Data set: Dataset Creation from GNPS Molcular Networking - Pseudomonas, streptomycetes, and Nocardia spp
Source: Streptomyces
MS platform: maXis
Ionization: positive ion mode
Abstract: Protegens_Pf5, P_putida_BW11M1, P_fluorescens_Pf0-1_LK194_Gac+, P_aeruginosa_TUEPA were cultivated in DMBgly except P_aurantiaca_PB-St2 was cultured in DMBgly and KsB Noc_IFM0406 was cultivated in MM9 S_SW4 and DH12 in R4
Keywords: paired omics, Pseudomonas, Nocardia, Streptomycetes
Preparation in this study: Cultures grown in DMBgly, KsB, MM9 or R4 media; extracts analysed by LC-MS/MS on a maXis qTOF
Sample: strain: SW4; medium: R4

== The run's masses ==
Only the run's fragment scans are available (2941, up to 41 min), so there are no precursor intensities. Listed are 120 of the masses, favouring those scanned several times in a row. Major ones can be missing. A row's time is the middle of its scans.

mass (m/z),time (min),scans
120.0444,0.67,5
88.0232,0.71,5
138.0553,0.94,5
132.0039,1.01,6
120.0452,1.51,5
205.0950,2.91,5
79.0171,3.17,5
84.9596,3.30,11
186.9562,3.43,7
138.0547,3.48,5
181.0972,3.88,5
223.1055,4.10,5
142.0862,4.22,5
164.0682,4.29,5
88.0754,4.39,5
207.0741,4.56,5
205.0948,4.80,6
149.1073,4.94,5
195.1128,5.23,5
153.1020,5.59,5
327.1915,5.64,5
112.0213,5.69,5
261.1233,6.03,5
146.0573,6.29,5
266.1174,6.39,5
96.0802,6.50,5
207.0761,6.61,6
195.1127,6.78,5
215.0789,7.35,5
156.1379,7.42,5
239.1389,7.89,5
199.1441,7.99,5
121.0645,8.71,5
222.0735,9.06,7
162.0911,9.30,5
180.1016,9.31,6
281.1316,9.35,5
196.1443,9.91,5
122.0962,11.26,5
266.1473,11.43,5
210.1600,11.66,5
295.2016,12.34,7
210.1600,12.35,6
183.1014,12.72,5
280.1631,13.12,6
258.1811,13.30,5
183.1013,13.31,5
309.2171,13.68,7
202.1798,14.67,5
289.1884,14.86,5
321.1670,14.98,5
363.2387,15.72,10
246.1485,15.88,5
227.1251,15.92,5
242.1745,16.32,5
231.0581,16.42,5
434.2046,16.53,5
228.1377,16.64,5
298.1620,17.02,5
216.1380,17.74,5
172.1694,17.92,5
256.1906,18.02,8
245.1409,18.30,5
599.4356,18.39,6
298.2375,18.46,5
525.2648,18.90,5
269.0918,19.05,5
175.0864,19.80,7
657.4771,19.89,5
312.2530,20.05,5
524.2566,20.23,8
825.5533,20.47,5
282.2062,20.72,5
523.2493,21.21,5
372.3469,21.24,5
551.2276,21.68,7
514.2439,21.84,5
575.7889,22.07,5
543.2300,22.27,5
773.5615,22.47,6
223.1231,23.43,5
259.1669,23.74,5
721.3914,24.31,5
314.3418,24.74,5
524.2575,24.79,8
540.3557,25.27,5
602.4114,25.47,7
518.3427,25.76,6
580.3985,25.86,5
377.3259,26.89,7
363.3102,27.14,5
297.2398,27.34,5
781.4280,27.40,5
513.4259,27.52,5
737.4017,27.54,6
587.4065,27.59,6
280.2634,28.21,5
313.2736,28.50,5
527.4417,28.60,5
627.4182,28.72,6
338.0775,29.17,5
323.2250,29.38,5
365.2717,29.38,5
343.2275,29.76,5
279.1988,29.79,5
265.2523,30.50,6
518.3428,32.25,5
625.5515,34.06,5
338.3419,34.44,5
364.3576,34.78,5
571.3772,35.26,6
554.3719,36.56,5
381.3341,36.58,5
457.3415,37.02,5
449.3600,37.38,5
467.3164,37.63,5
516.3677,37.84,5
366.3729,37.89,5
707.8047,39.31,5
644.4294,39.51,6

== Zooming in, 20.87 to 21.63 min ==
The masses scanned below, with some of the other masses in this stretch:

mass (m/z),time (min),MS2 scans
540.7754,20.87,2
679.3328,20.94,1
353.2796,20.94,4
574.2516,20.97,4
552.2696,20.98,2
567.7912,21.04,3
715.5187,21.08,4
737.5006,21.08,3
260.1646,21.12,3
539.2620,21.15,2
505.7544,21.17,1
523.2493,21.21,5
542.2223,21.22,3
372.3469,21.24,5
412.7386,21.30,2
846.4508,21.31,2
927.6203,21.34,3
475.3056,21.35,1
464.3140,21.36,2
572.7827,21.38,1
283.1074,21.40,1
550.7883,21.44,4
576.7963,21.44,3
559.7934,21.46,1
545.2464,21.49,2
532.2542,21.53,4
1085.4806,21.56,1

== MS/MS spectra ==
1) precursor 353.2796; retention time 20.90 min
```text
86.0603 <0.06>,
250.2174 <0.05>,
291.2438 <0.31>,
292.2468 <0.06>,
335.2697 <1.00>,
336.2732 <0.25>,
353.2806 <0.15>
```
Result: Ion C20H37N2O3+, likely [M+H]+ of C20H36N2O3; structure open. Confidence 0.74.

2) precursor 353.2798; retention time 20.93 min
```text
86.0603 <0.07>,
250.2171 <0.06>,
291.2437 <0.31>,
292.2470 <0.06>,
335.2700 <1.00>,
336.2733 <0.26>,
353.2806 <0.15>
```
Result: Ion C20H37N2O3+, likely [M+H]+ of C20H36N2O3; structure open. Confidence 0.74.

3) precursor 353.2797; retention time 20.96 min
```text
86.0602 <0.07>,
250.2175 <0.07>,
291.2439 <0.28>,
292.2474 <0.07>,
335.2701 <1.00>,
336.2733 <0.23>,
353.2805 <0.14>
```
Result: Ion C20H37N2O3+, likely [M+H]+ of C20H36N2O3; structure open. Confidence 0.74.

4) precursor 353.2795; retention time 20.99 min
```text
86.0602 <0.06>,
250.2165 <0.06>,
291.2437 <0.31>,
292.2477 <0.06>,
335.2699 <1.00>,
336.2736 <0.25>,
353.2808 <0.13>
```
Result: Ion C20H37N2O3+, likely [M+H]+ of C20H36N2O3; structure open. Confidence 0.74.

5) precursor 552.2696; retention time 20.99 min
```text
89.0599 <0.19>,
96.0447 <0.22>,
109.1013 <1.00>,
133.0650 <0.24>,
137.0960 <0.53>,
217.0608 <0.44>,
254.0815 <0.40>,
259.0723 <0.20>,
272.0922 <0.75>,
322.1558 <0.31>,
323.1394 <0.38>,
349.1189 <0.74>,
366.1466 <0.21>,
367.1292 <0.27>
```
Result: Ion C30H38N3O7+, likely [M+H]+ of C30H37N3O7; structure open. Confidence 0.71.

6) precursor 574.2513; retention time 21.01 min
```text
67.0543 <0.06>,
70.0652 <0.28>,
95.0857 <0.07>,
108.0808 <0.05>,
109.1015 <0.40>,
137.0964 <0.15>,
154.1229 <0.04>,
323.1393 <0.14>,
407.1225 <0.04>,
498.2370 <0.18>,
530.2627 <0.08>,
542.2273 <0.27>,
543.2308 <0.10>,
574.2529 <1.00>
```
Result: Appears at about the same time as scan 5, and together they fit one molecule, C30H37N3O7, as [M+H]+ there and [M+Na]+ here. That would make the ion C30H37N3NaO7+.

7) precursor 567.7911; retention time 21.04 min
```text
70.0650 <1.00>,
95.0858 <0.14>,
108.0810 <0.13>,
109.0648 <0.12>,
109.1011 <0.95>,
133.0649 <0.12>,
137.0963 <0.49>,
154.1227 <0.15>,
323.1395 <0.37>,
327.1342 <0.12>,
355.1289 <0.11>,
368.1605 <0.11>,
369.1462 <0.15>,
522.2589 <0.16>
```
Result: By mass alone: 154.1227 C9H16NO+, 137.0963 C9H13O+, 109.1011 C8H13+, 95.0858 C7H11+, 70.0650 C4H8N+. Possible markers: 70.0650 (proline immonium).

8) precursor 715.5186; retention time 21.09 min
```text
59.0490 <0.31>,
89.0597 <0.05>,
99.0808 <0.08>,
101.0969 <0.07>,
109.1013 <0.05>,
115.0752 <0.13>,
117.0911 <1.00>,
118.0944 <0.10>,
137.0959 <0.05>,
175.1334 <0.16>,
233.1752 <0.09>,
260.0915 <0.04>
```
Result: Likely PPG (12), CC(O)COC(C)COC(C)COC(C)COC(C)COC(C)COC(C)COC(C)COC(C)COC(C)COC(C)COC(C)CO or a close isomer (C36H74O13, [M+H]+). Confidence 0.85.
Structure candidates for C36H74O13 [M+H]+, most likely first: PPG (12), CC(O)COC(C)COC(C)COC(C)COC(C)COC(C)COC(C)COC(C)COC(C)COC(C)COC(C)COC(C)CO: 0.47; not listed: 0.53

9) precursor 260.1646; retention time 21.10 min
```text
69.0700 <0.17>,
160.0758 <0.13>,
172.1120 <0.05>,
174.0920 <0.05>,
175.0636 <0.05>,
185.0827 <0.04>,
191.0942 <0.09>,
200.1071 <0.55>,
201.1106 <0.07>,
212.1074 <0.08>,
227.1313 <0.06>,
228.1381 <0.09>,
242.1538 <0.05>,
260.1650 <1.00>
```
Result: Composition C16H22NO2+; not identified further. Confidence 1.00.

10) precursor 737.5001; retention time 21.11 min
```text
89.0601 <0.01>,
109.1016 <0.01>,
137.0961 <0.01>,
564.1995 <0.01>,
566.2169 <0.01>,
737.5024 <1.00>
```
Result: Elutes with scan 8, and together they fit one molecule, C36H74O13, as [M+H]+ there and [M+Na]+ here. Likely PPG (12), CC(O)COC(C)COC(C)COC(C)COC(C)COC(C)COC(C)COC(C)COC(C)COC(C)COC(C)COC(C)CO or a close isomer (C36H74O13, [M+Na]+). Confidence 0.79. Class: Organooxygen compounds. Another ion of the same compound would help confirm this.

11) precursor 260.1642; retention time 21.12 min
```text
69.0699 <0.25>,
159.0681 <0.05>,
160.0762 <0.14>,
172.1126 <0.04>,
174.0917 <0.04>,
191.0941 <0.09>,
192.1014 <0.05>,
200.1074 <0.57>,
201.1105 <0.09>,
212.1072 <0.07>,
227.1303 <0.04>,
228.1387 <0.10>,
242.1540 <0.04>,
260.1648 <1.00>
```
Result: Composition C16H22NO2+; not identified further. Confidence 1.00.

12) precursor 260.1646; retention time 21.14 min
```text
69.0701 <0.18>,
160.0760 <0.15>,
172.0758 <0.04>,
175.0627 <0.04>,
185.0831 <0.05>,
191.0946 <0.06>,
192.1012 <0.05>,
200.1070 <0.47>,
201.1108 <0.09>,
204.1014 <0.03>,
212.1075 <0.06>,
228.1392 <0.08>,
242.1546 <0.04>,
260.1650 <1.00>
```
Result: Ion C16H22NO2+, likely [M+H]+ of C16H21NO2; structure open. Confidence 0.98.

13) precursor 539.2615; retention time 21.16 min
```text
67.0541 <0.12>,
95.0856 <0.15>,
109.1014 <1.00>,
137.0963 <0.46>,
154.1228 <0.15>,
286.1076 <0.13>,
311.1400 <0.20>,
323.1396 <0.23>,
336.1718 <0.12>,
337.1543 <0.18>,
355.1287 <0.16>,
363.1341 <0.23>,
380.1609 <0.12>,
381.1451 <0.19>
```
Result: By mass alone: 154.1228 C9H16NO+, 137.0963 C9H13O+, 109.1014 C8H13+, 95.0856 C7H11+, 67.0541 C5H7+.

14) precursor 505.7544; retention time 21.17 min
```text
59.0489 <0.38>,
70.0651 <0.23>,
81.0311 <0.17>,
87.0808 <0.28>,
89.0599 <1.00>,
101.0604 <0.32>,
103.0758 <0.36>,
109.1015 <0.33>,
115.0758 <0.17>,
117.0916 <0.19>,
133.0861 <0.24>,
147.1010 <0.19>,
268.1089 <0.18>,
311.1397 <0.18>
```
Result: By mass alone: 109.1015 C8H13+, 103.0758 C5H11O2+, 101.0604 C5H9O2+, 89.0599 C4H9O2+, 59.0489 C3H7O+. Possible markers: 89.0599 (polyethylene glycol unit).

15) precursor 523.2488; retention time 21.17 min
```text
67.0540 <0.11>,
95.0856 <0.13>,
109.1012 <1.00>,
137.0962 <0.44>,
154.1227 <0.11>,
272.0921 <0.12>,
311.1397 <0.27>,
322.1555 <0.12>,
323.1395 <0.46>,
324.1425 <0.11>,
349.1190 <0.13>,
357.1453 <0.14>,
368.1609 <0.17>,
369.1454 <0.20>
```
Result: By mass alone: 154.1227 C9H16NO+, 137.0962 C9H13O+, 109.1012 C8H13+, 95.0856 C7H11+, 67.0540 C5H7+.

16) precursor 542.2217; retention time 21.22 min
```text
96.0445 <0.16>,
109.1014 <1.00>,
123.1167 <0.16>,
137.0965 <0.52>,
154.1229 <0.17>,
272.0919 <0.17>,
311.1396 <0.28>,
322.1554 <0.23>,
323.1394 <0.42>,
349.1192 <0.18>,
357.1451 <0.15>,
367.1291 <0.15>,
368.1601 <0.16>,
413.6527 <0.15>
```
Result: By mass alone: 154.1229 C9H16NO+, 137.0965 C9H13O+, 123.1167 C9H15+, 109.1014 C8H13+, 96.0445 C5H6NO+.

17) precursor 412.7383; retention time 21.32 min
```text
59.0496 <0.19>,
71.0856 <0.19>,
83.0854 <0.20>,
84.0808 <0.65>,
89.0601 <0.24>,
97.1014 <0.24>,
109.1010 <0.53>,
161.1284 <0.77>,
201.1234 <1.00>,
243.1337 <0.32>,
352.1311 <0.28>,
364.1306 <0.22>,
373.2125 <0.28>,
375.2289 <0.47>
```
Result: By mass alone: 161.1284 C7H17N2O2+, 109.1010 C8H13+, 97.1014 C7H13+, 89.0601 C4H9O2+, 84.0808 C5H10N+. Possible markers: 89.0601 (polyethylene glycol unit), 84.0808 (lysine or pipecolate immonium).

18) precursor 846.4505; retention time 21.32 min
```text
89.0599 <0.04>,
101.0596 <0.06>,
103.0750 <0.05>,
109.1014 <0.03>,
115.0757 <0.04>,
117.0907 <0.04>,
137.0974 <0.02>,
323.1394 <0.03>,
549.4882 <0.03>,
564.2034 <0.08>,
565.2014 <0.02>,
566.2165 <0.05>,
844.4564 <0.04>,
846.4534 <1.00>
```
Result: By mass alone: 115.0757 C6H11O2+, 109.1014 C8H13+, 101.0596 C5H9O2+, 89.0599 C4H9O2+. Possible markers: 89.0599 (polyethylene glycol unit).

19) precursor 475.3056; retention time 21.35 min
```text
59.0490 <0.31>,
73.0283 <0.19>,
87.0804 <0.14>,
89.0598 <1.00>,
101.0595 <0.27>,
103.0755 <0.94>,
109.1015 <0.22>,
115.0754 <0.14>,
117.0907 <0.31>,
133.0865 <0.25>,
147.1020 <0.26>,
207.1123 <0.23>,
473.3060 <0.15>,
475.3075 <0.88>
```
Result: By mass alone: 147.1020 C7H15O3+, 103.0755 C5H11O2+, 101.0595 C5H9O2+, 89.0598 C4H9O2+, 59.0490 C3H7O+. Possible markers: 89.0598 (polyethylene glycol unit). Ranked ion formulas (unconfirmed): C28H43O6+, score 0.67.

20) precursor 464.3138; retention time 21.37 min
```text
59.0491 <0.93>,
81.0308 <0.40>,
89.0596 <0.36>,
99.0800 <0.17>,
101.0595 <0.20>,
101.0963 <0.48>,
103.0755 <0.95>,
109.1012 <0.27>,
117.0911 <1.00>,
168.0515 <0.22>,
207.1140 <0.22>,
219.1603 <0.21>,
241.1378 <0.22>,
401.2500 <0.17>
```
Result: By mass alone: 117.0911 C6H13O2+, 103.0755 C5H11O2+, 101.0963 C6H13O+, 89.0596 C4H9O2+, 59.0491 C3H7O+. Possible markers: 89.0596 (polyethylene glycol unit).

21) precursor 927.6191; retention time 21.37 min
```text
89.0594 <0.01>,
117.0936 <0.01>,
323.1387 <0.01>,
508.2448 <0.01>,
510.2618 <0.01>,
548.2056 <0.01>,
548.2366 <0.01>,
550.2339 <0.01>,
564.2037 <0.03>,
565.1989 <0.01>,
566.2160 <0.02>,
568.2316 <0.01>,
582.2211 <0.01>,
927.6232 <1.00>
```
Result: By mass alone: 89.0594 C4H9O2+. Possible markers: 89.0594 (polyethylene glycol unit).

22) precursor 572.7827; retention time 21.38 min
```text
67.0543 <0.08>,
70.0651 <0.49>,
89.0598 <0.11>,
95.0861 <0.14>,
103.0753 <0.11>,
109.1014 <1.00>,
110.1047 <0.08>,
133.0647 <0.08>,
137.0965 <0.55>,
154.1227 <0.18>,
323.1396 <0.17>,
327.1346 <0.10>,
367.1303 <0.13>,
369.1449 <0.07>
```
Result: By mass alone: 154.1227 C9H16NO+, 137.0965 C9H13O+, 109.1014 C8H13+, 95.0861 C7H11+, 70.0651 C4H8N+. Possible markers: 70.0651 (proline immonium).

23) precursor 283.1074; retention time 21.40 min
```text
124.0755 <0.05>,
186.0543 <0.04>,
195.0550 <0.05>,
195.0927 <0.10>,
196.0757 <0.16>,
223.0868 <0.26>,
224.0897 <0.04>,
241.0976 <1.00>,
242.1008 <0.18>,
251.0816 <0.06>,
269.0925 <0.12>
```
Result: Ion C16H15N2O3+, likely [M+H]+ of C16H14N2O3; structure open. Confidence 0.99.
Structure candidates for C16H14N2O3 [M+H]+, most likely first: COC(=O)c1nc(C(C)=O)c2[nH]c3ccccc3c2c1C: 0.17; COC(=O)c1cc2c([nH]c3ccccc32)c(CCC=O)n1 (in silico): 0.07; CCC(=O)c1nc(C(=O)OC)cc2c1[nH]c1ccccc12 (in silico): 0.03; not listed: 0.73

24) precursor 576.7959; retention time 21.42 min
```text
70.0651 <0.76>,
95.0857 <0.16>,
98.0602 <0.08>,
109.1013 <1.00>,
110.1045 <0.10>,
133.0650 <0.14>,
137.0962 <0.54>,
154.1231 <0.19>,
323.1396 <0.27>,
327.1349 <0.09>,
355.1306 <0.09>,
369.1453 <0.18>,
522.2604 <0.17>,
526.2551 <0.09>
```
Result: By mass alone: 154.1231 C9H16NO+, 137.0962 C9H13O+, 109.1013 C8H13+, 95.0857 C7H11+, 70.0651 C4H8N+. Possible markers: 70.0651 (proline immonium).

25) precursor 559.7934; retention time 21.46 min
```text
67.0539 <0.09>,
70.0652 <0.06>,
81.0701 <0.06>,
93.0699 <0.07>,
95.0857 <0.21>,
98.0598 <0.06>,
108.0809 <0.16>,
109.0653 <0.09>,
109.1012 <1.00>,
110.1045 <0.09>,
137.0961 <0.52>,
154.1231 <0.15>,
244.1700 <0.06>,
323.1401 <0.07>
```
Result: By mass alone: 154.1231 C9H16NO+, 137.0961 C9H13O+, 109.1012 C8H13+, 108.0809 C7H10N+, 95.0857 C7H11+.

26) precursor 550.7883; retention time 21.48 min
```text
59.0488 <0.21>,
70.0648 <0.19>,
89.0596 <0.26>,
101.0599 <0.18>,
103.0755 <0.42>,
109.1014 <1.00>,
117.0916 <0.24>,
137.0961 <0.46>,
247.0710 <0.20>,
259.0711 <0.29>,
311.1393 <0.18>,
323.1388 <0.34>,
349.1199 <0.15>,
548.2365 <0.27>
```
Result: By mass alone: 137.0961 C9H13O+, 117.0916 C6H13O2+, 109.1014 C8H13+, 103.0755 C5H11O2+, 89.0596 C4H9O2+. Possible markers: 89.0596 (polyethylene glycol unit).

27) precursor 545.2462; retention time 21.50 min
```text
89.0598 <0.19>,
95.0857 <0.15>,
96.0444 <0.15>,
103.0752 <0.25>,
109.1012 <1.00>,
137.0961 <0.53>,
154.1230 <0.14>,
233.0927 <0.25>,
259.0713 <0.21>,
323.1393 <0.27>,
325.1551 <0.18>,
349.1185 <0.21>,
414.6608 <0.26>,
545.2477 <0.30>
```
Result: By mass alone: 137.0961 C9H13O+, 109.1012 C8H13+, 103.0752 C5H11O2+, 95.0857 C7H11+, 89.0598 C4H9O2+. Possible markers: 89.0598 (polyethylene glycol unit).

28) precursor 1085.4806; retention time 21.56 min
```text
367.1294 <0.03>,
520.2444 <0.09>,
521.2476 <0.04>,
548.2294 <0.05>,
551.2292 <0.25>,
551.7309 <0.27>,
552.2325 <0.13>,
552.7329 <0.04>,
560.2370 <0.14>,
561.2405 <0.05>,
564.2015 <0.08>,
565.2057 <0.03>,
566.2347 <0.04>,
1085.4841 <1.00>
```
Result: Tentative composition C52H77O24+.

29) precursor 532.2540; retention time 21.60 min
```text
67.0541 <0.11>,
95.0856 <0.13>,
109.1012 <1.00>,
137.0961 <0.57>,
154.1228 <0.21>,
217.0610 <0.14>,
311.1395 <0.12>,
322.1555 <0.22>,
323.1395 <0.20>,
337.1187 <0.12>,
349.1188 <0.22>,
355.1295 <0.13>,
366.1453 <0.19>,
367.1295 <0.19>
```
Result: By mass alone: 154.1228 C9H16NO+, 137.0961 C9H13O+, 109.1012 C8H13+, 95.0856 C7H11+, 67.0541 C5H7+.

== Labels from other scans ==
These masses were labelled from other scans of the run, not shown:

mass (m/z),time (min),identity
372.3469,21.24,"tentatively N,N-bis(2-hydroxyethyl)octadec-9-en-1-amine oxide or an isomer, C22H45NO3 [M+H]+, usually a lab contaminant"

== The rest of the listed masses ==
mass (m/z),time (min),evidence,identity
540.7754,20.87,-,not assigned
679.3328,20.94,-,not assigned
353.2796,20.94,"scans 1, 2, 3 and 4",probably C20H36N2O3 [M+H]+
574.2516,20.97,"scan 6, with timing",probably [M+Na]+ of the molecule that gives 552.2696 (C30H37N3O7)
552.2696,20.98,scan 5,probably C30H37N3O7 [M+H]+
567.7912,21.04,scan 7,not assigned
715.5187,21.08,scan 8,"likely PPG (12) or an isomer, C36H74O13 [M+H]+, usually a lab contaminant"
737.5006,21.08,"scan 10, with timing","probably [M+Na]+ of the molecule that gives 715.5187 (likely PPG (12) or an isomer), usually a lab contaminant"
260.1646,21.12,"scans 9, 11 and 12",probably C16H21NO2 [M+H]+
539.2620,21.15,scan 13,not assigned
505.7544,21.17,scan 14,not assigned
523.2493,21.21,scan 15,not assigned
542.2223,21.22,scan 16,not assigned
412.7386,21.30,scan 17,not assigned
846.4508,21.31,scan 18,not assigned
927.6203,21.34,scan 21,not assigned
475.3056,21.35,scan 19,not assigned
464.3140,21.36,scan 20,not assigned
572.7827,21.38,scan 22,not assigned
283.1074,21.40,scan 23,probably C16H14N2O3 [M+H]+
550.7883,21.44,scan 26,not assigned
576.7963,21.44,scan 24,not assigned
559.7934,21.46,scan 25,not assigned
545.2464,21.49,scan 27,not assigned
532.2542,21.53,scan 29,not assigned
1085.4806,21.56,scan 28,tentatively C52H77O24+

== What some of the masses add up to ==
- At 20.98 min, 2 masses probably come from one molecule, C30H37N3O7: 552.2696 [M+H]+ and 574.2516 [M+Na]+.
- At 21.08 min, 2 masses probably come from one molecule, likely PPG (12) or an isomer (C36H74O13), usually a lab contaminant: 715.5187 [M+H]+ and 737.5006 [M+Na]+.